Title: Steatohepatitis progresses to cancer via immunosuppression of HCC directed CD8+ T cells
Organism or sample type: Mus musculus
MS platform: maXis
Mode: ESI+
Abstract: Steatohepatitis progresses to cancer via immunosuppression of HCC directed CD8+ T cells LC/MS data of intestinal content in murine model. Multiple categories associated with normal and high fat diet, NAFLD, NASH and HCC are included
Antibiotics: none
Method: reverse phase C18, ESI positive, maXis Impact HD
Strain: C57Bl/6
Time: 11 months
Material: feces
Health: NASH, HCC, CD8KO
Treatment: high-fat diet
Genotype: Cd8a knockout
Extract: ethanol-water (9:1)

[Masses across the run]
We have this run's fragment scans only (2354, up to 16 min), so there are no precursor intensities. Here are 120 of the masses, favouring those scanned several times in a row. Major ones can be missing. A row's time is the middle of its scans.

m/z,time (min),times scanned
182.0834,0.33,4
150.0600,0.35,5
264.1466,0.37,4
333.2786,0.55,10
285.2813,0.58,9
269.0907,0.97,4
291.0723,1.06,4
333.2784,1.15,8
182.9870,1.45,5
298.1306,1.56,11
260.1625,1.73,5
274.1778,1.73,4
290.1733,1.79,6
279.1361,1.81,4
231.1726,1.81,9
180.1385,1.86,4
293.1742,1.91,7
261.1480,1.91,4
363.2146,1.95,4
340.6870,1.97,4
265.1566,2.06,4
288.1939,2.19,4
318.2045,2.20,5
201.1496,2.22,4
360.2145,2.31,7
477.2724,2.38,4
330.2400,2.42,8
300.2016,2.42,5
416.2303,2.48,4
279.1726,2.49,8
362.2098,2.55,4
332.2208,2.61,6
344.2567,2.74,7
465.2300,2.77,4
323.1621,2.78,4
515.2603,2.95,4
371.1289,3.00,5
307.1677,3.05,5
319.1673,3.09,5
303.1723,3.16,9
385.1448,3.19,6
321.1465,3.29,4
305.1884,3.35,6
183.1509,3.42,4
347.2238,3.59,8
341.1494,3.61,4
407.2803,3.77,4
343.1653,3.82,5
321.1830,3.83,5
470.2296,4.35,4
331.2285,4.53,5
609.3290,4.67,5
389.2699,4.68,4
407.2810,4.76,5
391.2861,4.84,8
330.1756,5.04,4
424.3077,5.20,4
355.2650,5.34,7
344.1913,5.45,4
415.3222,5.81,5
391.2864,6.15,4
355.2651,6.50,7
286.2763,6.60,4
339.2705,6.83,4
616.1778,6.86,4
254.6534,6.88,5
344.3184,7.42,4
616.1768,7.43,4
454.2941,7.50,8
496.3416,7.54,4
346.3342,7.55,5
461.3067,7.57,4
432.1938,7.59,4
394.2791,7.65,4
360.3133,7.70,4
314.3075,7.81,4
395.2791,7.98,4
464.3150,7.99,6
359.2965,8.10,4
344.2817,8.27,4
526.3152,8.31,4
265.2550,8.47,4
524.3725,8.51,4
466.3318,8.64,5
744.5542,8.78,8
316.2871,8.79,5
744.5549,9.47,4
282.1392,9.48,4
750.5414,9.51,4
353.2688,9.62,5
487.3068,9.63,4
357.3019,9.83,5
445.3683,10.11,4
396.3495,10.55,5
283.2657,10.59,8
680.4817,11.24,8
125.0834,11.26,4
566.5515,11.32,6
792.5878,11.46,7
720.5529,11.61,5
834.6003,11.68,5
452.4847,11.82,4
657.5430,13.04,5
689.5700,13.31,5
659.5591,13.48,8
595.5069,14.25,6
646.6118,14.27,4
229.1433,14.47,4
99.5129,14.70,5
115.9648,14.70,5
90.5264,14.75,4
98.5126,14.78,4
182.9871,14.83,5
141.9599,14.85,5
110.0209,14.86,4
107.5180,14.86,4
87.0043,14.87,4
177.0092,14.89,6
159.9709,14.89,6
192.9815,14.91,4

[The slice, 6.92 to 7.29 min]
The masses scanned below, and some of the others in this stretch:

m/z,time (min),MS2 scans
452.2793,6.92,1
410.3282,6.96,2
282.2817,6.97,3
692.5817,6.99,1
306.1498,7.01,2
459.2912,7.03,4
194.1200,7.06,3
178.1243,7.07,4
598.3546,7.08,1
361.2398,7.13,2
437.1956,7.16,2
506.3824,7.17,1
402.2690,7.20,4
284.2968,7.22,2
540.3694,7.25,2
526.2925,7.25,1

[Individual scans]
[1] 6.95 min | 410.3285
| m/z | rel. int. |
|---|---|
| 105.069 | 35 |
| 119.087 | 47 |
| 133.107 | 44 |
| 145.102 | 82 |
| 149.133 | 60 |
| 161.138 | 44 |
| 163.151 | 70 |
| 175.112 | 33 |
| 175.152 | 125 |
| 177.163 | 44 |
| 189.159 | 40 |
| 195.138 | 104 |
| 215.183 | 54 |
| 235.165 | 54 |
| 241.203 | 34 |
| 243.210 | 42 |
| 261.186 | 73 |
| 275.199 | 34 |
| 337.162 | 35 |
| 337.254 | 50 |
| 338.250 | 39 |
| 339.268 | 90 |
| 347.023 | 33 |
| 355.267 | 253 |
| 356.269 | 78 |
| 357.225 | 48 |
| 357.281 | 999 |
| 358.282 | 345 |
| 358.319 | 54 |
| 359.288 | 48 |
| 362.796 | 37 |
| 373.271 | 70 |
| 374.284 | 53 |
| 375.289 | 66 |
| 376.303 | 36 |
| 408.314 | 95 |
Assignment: [M+NH4]+ of C24H40O4; probably ChenoDeoxyCholic acid, CC(CCC(=O)O)C1CCC2C3C(O)CC4CC(O)CCC4(C)C3CCC12C or a near isomer. Likely class: Steroids and steroid derivatives.
Peak formulas, by exact mass:
  119.087 C9H11+
  145.102 C11H13+
  149.133 C11H17+
  177.163 C13H21+
  195.138 C12H19O2+
  339.268 C24H35O+
  357.281 C24H37O2+
  375.289 C24H39O3+

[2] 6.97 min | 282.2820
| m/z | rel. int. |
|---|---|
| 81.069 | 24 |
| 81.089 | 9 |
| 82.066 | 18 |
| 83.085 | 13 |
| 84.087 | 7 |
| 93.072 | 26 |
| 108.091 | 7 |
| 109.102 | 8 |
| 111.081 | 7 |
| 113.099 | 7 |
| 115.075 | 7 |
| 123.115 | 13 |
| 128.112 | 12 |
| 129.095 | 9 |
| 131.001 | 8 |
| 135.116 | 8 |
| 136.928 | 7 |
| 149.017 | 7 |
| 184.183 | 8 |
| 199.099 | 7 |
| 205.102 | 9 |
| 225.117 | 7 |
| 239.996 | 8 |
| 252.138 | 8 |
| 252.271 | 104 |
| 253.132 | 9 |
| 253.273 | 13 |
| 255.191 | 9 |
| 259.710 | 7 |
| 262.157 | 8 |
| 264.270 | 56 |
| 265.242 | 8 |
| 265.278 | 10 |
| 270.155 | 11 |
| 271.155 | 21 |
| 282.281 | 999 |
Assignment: Tentative composition C18H36NO+.
Peak formulas, by exact mass:
  81.069 C6H9+
  82.066 C5H8N+
  83.085 C6H11+
  109.102 C8H13+
  111.081 C7H11O+
  123.115 C9H15+
  135.116 C10H15+
  252.271 C17H34N+
  264.270 C18H34N+
  282.281 precursor

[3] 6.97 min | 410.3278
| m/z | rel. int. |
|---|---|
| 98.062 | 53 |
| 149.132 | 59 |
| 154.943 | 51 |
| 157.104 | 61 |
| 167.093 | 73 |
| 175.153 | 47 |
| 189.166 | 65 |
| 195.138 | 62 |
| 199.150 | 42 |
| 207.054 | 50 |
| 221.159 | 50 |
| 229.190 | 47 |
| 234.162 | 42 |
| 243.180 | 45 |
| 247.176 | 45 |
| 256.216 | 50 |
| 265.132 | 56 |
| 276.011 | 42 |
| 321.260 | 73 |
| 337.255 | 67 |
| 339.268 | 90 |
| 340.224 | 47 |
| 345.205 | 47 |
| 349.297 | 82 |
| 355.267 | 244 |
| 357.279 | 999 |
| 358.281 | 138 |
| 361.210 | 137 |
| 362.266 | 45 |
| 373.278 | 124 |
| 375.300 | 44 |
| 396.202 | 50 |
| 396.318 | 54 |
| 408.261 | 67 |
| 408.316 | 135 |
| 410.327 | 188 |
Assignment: Composition C24H44NO4+; not identified further. Likely class: Steroids and steroid derivatives.
Structure candidates for C24H40O4 [M+NH4]+, most likely first:
  Hyodeoxycholic acid, CC(CCC(=O)O)C1CCC2C3CC(O)C4CC(O)CCC4(C)C3CCC12C (0.07)
  Isodeoxycholic acid, CC(CCC(=O)O)C1CCC2C3C(O)CC4CCCCC4(C)C3CC(O)C12C (0.05)
  Deoxycholic acid, CC(CCC(=O)O)C1CCC2C3CCC4CC(O)CCC4(C)C3CC(O)C12C (0.04)
  none of these (0.84)
Peak formulas, by exact mass:
  149.132 C11H17+
  195.138 C12H19O2+
  321.260 C24H33+
  339.268 C24H35O+
  357.279 C24H37O2+
  362.266 C22H36NO3+
  410.327 precursor

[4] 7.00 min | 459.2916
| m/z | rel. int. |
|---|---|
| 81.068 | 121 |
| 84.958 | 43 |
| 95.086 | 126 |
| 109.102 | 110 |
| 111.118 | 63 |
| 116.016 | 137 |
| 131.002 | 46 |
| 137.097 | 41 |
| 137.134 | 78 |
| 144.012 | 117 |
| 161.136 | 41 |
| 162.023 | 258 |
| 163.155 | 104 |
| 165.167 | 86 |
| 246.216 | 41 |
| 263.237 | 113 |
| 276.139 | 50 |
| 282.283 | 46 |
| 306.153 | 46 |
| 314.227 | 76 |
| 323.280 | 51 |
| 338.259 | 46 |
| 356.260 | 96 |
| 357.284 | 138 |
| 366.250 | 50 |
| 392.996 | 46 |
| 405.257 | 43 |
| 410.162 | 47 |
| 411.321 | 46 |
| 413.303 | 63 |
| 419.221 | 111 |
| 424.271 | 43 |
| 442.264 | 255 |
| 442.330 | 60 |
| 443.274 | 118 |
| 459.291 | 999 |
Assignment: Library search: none. Formula candidates: C23H43N2O5S+ 0.15. Mass differences fit NH3 to 442.264, 3 H2O to 405.257. Fragments with one fitting formula: 163.155 C6H19N4O+, 137.134 C10H17+, 111.118 C8H15+, 109.102 C8H13+.

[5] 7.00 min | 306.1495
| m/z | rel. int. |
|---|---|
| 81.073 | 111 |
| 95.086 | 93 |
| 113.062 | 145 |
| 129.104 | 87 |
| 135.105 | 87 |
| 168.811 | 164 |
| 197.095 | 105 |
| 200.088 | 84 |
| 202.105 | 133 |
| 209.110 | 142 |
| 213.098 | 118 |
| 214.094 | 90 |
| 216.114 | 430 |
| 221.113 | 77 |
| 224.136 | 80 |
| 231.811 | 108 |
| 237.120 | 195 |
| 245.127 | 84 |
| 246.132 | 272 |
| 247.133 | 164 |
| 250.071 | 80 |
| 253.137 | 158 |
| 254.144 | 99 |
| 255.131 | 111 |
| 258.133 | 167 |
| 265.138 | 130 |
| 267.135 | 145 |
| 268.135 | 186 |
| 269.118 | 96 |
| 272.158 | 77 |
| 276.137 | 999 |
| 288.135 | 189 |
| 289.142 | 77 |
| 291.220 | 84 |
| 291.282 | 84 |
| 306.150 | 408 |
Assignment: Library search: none. Formula: undetermined. Mass differences fit CH2O to 276.137. Fragments with one fitting formula: 129.104 C6H13N2O+, 95.086 C7H11+.

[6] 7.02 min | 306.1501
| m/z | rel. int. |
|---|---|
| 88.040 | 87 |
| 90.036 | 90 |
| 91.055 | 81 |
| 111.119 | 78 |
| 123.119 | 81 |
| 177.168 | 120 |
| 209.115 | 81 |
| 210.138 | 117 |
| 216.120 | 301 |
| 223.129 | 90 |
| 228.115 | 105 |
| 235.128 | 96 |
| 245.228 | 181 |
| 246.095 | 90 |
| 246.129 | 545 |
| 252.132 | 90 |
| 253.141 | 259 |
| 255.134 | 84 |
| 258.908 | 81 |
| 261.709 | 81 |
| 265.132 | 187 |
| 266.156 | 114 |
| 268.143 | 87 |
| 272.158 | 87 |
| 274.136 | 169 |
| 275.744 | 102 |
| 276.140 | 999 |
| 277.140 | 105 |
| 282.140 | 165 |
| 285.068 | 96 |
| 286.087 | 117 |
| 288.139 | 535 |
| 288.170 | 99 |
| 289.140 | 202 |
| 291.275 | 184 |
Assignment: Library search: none. Formula candidates: C20H20NO2+ 0.87. Top candidate: [M+H]+ of C20H19NO2. If C20H20NO2+: peaks explained: 288.139 C20H18NO+, 276.140 C19H18NO+, 246.129 C18H16N+, 91.055 C7H7+, 88.040 C3H6NO2+. Mass differences fit H2O to 288.139, CH2O to 276.140, C2H4O2 to 246.129.

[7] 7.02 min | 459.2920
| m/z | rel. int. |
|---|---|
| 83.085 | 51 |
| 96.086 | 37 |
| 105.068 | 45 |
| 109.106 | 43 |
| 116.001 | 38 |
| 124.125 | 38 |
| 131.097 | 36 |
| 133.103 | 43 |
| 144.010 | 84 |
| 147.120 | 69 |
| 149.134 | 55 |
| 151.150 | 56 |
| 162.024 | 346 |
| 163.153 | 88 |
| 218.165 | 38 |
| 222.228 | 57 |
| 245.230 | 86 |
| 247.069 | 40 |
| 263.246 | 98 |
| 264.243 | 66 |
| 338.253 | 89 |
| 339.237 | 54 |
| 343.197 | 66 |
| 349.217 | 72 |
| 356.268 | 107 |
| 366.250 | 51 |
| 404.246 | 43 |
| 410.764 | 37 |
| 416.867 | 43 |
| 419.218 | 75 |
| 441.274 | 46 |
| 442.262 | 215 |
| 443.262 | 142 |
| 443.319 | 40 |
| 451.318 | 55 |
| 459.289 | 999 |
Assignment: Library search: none. Formula: undetermined. Mass differences fit NH3 to 442.262. Fragments with one fitting formula: 149.134 C11H17+, 83.085 C6H11+.

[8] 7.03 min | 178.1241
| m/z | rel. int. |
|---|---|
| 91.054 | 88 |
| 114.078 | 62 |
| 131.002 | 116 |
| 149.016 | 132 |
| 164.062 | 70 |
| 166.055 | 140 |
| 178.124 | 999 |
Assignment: Composition C11H16NO+; not identified further. A better scan would help confirm this.

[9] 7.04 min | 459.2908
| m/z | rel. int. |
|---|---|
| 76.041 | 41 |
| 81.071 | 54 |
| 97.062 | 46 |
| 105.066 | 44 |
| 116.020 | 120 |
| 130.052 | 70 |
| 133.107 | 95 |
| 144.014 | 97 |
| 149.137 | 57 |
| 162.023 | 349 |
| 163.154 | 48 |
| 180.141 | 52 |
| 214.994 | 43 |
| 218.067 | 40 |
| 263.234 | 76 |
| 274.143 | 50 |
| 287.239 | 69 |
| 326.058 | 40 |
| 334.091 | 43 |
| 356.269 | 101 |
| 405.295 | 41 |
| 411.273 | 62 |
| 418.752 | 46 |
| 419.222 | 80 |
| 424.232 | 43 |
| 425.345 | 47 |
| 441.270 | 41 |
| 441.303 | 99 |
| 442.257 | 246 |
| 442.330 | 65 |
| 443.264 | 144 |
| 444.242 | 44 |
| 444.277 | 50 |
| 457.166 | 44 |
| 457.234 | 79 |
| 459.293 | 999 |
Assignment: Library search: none. Formula: undetermined. Fragments with one fitting formula: 163.154 C6H19N4O+, 81.071 C6H9+.

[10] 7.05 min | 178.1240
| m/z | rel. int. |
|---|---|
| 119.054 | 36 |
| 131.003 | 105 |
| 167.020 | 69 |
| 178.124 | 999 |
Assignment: Tentative composition C11H16NO+. A better scan would help confirm this.

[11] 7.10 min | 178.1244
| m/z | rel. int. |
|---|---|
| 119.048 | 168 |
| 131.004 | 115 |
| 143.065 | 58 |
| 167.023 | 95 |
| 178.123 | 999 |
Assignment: Composition C11H16NO+; not identified further. A better scan would help confirm this.

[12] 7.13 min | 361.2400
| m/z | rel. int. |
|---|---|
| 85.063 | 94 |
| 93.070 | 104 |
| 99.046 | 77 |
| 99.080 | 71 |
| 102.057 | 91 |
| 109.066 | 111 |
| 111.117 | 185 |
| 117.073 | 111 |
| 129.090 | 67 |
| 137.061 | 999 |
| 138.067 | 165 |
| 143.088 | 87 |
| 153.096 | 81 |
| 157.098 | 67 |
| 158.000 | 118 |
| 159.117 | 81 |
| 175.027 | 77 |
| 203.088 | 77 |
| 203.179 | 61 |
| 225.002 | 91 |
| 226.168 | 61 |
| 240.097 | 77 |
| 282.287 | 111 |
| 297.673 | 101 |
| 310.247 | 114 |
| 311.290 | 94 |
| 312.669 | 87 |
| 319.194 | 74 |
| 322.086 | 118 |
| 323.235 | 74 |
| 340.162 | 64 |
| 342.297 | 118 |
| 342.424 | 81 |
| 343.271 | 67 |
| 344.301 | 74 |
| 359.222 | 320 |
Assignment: Composition C22H33O4+; not identified further. A better scan would help confirm this.
Peak formulas, by exact mass:
  93.070 C7H9+
  99.080 C6H11O+
  109.066 C7H9O+
  111.117 C8H15+
  129.090 C7H13O2+
  137.061 C8H9O2+
  159.117 C12H15+
  203.179 C15H23+
  319.194 C19H27O4+

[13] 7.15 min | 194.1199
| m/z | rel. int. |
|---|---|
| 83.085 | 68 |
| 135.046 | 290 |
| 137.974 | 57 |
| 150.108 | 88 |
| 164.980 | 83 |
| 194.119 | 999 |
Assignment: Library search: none. Formula: undetermined. Mass differences fit C3H9N to 135.046.

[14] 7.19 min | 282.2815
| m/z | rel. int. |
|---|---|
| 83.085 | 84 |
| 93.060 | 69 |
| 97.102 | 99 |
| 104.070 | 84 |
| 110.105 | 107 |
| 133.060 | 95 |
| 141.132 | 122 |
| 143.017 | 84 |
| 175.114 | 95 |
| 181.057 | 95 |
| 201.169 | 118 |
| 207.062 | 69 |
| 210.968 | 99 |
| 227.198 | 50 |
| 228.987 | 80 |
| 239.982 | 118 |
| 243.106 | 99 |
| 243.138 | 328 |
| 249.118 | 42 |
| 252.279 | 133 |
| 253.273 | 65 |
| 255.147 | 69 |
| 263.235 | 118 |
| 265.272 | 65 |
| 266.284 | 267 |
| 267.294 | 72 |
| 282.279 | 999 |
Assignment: Tentative composition C18H36NO+. A better scan would help confirm this.

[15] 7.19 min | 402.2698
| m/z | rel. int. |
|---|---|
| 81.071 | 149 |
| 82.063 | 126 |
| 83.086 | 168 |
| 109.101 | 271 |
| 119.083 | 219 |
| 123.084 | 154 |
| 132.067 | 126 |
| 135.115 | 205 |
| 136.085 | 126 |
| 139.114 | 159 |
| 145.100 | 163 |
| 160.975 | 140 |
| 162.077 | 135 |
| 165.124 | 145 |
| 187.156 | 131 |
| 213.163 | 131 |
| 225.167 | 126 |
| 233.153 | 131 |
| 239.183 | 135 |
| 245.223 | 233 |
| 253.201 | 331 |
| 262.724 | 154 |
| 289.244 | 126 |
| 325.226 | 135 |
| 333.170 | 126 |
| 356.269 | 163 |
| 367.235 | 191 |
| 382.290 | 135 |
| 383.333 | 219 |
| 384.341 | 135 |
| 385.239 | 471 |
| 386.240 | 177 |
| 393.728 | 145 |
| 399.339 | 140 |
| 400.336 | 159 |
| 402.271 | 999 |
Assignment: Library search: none. Formula: undetermined. Mass differences fit H2O + NH3 to 367.235. Fragments with one fitting formula: 83.086 C6H11+, 81.071 C6H9+.

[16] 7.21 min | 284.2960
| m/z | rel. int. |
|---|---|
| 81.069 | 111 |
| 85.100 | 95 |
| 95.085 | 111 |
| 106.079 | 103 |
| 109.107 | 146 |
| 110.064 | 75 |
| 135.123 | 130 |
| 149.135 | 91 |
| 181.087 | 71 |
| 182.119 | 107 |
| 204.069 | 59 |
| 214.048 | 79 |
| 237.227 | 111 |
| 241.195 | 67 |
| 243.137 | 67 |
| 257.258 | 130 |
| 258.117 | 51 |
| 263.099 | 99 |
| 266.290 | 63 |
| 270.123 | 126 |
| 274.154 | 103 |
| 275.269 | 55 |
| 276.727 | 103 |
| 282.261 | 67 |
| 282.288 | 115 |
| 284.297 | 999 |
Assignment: Composition C18H38NO+; not identified further. A better scan would help confirm this.

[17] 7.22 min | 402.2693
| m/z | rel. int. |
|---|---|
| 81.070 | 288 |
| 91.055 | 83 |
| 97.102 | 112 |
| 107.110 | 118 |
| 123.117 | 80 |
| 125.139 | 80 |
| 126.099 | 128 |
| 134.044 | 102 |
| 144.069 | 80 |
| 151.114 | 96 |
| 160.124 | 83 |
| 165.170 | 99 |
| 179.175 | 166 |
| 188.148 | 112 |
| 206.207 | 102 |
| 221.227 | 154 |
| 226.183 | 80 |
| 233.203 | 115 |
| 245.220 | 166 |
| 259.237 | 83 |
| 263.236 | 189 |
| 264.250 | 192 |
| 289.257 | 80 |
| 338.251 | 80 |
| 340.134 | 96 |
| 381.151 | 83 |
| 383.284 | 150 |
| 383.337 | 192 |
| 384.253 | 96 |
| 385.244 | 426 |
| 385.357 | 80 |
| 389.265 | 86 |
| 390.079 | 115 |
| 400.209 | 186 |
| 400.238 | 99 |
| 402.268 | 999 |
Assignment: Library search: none. Formula: undetermined. Mass differences fit NH3 to 385.244, CH2O2 + H2O to 338.251. Fragments with one fitting formula: 97.102 C7H13+.

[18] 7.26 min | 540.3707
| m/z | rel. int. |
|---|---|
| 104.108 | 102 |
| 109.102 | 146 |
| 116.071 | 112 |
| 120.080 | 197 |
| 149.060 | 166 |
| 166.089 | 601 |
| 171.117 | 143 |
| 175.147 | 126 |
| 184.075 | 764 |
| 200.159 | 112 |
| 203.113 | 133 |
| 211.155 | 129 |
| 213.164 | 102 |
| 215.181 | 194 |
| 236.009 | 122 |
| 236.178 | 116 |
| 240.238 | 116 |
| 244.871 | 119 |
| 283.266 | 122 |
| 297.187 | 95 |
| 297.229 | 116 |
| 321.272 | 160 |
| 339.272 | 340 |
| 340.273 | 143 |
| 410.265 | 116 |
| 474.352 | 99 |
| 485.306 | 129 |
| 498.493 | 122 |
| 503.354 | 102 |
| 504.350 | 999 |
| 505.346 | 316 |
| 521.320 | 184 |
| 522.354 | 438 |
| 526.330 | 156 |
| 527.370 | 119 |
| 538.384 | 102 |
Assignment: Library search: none. Formula: undetermined. Mass differences fit 2 H2O to 504.350. Fragments with one fitting formula: 116.071 C5H10NO2+, 109.102 C8H13+, 104.108 C5H14NO+.

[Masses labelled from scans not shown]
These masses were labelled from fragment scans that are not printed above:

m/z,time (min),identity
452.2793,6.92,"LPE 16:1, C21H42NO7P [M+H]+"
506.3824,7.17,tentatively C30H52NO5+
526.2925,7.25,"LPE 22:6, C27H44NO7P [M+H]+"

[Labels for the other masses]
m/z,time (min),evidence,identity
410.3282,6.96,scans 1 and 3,"likely ChenoDeoxyCholic acid or an isomer, C24H40O4 [M+NH4]+"
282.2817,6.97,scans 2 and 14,tentatively C18H36NO+
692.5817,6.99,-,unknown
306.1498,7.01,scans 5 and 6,unknown
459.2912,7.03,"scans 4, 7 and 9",unknown
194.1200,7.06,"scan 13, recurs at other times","unknown (perhaps background, or a peak's tail)"
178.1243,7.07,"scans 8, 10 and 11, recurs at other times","probably C11H16NO+ (perhaps background, or a peak's tail)"
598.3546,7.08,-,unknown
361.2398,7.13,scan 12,probably C22H33O4+
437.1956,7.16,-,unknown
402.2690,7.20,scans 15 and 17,unknown
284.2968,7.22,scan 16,probably C18H38NO+
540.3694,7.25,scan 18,unknown